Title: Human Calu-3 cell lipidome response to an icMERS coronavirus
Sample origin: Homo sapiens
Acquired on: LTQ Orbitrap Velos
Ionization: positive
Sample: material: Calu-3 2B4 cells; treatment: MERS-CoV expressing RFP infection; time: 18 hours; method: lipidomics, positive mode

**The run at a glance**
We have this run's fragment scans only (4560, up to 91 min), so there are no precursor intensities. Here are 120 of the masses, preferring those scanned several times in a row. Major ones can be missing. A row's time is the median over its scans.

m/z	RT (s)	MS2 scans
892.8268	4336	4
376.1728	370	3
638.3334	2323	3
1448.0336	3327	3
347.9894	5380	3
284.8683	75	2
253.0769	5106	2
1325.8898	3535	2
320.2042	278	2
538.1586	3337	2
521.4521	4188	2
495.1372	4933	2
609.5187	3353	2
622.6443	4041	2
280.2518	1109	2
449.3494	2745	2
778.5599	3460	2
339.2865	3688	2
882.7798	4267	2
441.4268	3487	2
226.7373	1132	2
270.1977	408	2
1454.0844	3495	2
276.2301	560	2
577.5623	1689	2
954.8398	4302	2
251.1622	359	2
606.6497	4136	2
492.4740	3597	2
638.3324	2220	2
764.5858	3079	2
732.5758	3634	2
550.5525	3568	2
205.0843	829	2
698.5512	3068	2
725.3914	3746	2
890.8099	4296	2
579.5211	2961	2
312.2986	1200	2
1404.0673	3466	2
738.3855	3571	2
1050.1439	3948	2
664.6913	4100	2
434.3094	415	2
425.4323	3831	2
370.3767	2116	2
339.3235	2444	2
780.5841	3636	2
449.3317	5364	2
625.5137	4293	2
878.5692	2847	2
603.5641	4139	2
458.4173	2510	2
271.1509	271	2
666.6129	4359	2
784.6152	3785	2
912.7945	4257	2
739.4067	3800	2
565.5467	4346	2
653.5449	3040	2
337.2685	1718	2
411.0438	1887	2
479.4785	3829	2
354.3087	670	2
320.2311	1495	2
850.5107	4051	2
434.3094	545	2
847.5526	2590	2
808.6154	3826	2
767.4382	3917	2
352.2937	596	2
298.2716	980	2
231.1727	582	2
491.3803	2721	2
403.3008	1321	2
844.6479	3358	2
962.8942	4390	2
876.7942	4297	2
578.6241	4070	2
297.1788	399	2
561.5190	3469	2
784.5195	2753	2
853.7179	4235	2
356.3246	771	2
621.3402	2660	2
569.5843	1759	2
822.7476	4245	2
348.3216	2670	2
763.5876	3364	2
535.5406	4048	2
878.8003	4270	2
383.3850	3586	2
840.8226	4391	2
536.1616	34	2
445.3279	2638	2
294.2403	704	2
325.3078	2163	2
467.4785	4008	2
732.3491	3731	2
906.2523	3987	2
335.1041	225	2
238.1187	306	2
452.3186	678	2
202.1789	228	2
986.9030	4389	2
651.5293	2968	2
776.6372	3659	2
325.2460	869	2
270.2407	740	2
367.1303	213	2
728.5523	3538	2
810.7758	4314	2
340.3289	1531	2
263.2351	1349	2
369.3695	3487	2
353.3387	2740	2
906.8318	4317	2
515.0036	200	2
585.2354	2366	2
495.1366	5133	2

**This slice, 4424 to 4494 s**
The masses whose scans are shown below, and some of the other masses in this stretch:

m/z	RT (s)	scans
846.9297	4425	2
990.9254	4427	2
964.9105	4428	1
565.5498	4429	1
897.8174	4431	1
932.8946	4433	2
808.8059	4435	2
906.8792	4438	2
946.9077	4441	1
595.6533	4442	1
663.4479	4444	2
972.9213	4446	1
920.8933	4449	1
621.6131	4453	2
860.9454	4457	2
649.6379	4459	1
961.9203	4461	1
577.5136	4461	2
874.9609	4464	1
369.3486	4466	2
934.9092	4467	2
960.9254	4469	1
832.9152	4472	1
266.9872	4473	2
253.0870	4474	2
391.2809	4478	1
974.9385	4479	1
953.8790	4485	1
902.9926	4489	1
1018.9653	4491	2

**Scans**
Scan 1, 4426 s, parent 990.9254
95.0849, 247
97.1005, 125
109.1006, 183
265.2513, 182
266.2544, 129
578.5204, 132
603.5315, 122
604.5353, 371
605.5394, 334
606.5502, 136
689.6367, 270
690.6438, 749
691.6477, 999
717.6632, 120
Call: Ion formula probably C63H122NO6+. What was isolated is the M+2 isotope of that ion.

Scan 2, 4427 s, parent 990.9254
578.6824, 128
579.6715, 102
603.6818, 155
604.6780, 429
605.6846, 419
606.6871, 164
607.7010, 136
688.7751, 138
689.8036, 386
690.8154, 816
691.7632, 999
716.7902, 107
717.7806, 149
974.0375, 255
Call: Ion formula probably C63H122NO6+. What was isolated is the M+2 isotope of that ion.

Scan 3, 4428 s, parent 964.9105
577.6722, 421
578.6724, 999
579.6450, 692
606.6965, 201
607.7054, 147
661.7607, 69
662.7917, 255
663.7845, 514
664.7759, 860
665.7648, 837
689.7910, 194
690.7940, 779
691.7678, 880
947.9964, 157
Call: Ion formula probably C61H120NO6+. What was isolated is the M+2 isotope of that ion.

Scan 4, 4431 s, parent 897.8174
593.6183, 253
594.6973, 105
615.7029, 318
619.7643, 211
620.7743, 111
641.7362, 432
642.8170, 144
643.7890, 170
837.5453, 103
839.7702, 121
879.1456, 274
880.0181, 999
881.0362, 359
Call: Ion formula probably C57H110NaO5+. This ion alone may not settle the call.

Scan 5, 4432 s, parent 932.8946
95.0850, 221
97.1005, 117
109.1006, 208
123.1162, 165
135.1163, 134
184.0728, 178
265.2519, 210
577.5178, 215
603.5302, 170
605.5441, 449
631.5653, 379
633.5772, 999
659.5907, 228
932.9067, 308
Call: Ion formula probably C60H118NO5+.
Annotated peaks: 932.9067 precursor | 633.5772 C41H77O4+ | 577.5178 C37H69O4+ | 265.2519 C18H33O+ | 135.1163 C10H15+ | 123.1162 C9H15+ | 109.1006 C8H13+ | 97.1005 C7H13+ | 95.0850 C7H11+

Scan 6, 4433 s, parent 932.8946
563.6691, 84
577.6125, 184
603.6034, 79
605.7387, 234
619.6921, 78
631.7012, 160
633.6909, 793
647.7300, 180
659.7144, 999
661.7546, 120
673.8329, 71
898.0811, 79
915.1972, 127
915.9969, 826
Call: Ion formula probably C60H118NO5+. A better scan would help confirm this.

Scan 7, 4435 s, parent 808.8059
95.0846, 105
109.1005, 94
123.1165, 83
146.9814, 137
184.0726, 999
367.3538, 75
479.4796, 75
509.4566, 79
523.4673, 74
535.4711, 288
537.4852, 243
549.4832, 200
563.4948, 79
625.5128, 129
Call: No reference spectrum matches. No confident formula. Small ions: 123.1165 C9H15+, 109.1005 C8H13+, 95.0846 C7H11+.

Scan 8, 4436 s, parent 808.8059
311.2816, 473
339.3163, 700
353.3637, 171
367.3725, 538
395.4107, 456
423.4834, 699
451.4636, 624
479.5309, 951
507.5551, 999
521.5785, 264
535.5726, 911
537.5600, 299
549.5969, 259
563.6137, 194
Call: Ion formula probably C52H106NO4+. A better scan would help confirm this.

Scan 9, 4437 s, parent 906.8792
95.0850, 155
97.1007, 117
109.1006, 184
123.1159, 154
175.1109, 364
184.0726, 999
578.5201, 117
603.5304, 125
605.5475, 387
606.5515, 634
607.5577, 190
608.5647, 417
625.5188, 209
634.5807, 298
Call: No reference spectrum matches. No confident formula. Small ions: 123.1159 C9H15+, 109.1006 C8H13+, 97.1007 C7H13+, 95.0850 C7H11+.

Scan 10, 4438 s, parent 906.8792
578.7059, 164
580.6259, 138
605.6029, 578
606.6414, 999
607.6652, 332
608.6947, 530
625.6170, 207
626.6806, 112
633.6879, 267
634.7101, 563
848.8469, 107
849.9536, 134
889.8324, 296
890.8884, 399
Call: Ion formula probably C58H116NO5+. A better scan would help confirm this.

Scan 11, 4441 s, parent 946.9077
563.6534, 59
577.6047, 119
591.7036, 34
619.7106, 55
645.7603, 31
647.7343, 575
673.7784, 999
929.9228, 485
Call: Ion formula probably C61H120NO5+. A better scan would help confirm this.

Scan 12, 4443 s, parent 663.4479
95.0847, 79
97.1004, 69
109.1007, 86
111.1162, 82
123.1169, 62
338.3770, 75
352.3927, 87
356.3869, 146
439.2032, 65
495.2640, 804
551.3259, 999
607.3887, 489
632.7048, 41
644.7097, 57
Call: Tentatively Tris(2,4-di-tert-butylphenyl)phosphate, CC(C)(C)c1ccc(OP(=O)(Oc2ccc(C(C)(C)C)cc2C(C)(C)C)Oc2ccc(C(C)(C)C)cc2C(C)(C)C)c(C(C)(C)C)c1 (C42H63O4P, [M+H]+). Estimated probability 0.52. Likely class: Organic phosphoric acids and derivatives.
Annotated peaks: 607.3887 C38H56O4P+ loss of C4H8 | 551.3259 C34H48O4P+ | 495.2640 C30H40O4P+ | 439.2032 C26H32O4P+ | 123.1169 C9H15+ | 111.1162 C8H15+ | 109.1007 C8H13+ | 97.1004 C7H13+ | 95.0847 C7H11+
Structure candidates for C42H63O4P [M+H]+, most likely first: Tris(2,4-di-tert-butylphenyl)phosphate, CC(C)(C)c1ccc(OP(=O)(Oc2ccc(C(C)(C)C)cc2C(C)(C)C)Oc2ccc(C(C)(C)C)cc2C(C)(C)C)c(C(C)(C)C)c1 (52%) | tris(3,5-ditert-butylphenyl) phosphate, CC(C)(C)c1cc(OP(=O)(Oc2cc(C(C)(C)C)cc(C(C)(C)C)c2)Oc2cc(C(C)(C)C)cc(C(C)(C)C)c2)cc(C(C)(C)C)c1 (4%) | not listed (44%)

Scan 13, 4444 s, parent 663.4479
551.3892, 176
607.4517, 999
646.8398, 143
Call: The ion is C42H64O4P+. A better scan would help confirm this. Some main peaks are unassigned, so the spectrum may be mixed.

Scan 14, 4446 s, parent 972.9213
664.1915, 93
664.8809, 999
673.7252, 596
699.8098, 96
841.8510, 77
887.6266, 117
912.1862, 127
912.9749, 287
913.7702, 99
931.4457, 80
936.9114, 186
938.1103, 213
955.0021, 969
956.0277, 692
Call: Ion formula probably C63H122NO5+. A better scan would help confirm this.

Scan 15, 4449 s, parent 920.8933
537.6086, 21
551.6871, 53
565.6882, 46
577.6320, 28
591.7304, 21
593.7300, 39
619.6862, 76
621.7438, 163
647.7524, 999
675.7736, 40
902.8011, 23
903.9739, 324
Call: Ion formula probably C59H118NO5+. A better scan would help confirm this.

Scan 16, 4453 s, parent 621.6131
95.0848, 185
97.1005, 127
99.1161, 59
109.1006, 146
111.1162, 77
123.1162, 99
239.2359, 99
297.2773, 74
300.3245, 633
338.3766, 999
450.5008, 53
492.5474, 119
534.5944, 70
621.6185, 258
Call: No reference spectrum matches. No confident formula. Small ions: 123.1162 C9H15+, 111.1162 C8H15+, 109.1006 C8H13+, 99.1161 C7H15+, 97.1005 C7H13+, 95.0848 C7H11+.

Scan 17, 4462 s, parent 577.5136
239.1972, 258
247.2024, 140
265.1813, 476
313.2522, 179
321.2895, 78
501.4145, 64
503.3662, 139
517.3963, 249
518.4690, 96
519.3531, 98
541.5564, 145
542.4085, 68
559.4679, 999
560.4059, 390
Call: The ion is C37H69O4+. A better scan would help confirm this.

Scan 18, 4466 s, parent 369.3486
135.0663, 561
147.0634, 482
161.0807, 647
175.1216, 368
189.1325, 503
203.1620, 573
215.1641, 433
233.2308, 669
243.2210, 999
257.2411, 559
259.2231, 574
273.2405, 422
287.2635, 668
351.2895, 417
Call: The ion is C27H45+. A better scan would help confirm this. Some main peaks are unassigned, so the spectrum may be mixed.

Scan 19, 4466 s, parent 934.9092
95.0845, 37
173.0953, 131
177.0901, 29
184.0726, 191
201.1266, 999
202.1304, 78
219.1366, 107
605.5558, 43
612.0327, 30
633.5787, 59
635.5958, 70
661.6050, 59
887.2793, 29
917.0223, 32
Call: Ion formula probably C60H120NO5+. A better scan would help confirm this. Estimated probability 0.70.
Annotated peaks: 635.5958 C41H79O4+ | 219.1366 C14H19O2+ | 201.1266 C14H17O+ | 173.0953 C12H13O+

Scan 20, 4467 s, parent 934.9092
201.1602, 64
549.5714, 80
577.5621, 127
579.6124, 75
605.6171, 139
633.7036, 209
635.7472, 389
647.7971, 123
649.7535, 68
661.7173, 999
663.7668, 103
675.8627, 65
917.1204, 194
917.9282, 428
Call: Ion formula probably C60H120NO5+.

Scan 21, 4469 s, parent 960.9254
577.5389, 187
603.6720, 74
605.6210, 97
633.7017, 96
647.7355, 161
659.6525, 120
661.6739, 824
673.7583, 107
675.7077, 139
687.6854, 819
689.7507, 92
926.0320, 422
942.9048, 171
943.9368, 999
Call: Ion formula probably C62H122NO5+.

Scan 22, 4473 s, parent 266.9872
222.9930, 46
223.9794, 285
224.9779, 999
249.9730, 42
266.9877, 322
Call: Likely inorganic or metal-containing ion. Estimated probability 0.80.

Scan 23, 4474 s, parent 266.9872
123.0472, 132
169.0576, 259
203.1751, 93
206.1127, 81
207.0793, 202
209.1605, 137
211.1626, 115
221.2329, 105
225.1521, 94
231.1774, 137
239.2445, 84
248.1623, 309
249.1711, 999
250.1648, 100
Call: Likely inorganic or metal-containing ion. A better scan would help confirm this. Estimated probability 0.78.

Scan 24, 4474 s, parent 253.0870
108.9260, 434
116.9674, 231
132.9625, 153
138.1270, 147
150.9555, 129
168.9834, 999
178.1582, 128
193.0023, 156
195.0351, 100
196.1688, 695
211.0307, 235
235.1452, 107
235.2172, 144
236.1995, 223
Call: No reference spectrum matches. No confident formula.

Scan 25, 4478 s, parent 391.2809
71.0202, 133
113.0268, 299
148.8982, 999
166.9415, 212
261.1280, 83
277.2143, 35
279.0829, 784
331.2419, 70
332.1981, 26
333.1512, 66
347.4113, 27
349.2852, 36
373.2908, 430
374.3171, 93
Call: Ion formula probably C24H39O4+. Some main peaks are unassigned, so the spectrum may be mixed.

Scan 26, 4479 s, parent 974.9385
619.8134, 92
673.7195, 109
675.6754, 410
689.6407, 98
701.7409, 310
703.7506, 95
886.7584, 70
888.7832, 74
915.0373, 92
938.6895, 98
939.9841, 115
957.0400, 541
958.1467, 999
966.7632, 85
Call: Ion formula probably C63H124NO5+. A better scan would help confirm this.

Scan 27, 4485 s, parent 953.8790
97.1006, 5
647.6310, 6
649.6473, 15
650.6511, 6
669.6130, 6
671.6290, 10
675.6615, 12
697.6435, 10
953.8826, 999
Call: Ion formula probably C61H118NaO5+. Estimated probability 0.50.
Annotated peaks: 953.8826 precursor | 697.6435 C45H86NaO3+ | 669.6130 C43H82NaO3+ | 649.6473 C43H85O3+ | 97.1006 C7H13+

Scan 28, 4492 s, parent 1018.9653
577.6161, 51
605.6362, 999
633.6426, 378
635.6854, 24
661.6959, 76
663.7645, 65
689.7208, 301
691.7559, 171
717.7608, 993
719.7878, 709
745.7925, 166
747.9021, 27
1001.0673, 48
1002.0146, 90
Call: Ion formula probably C65H128NO6+.

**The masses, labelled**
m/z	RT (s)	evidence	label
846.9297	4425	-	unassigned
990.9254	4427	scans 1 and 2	perhaps an isotope peak of C63H122NO6+
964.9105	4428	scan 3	perhaps an isotope peak of C61H120NO6+
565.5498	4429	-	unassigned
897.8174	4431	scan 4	tentatively C57H110NaO5+
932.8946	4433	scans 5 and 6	tentatively C60H118NO5+
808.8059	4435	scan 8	tentatively C52H106NO4+
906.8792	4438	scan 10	tentatively C58H116NO5+
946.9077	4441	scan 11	tentatively C61H120NO5+
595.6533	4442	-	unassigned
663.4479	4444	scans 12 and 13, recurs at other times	tentatively Tris(2,4-di-tert-butylphenyl)phosphate, C42H63O4P [M+H]+, usually a lab contaminant (perhaps background, or a peak's tail)
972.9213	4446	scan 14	tentatively C63H122NO5+
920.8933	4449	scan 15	tentatively C59H118NO5+
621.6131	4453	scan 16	unassigned
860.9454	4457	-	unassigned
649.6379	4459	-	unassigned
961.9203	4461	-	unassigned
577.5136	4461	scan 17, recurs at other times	probably C37H69O4+ (perhaps background, or a peak's tail)
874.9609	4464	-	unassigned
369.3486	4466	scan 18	probably C27H45+ (the spectrum may be mixed)
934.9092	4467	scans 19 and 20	tentatively C60H120NO5+
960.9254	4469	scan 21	tentatively C62H122NO5+
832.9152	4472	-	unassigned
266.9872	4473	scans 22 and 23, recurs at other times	probably an inorganic or metal-containing ion (perhaps background, or a peak's tail)
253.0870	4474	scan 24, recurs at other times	unassigned (perhaps background, or a peak's tail)
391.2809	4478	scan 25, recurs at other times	tentatively C24H39O4+ (the spectrum may be mixed) (perhaps background, or a peak's tail)
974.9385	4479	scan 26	tentatively C63H124NO5+
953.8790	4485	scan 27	tentatively C61H118NaO5+
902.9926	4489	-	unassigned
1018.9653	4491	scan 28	tentatively C65H128NO6+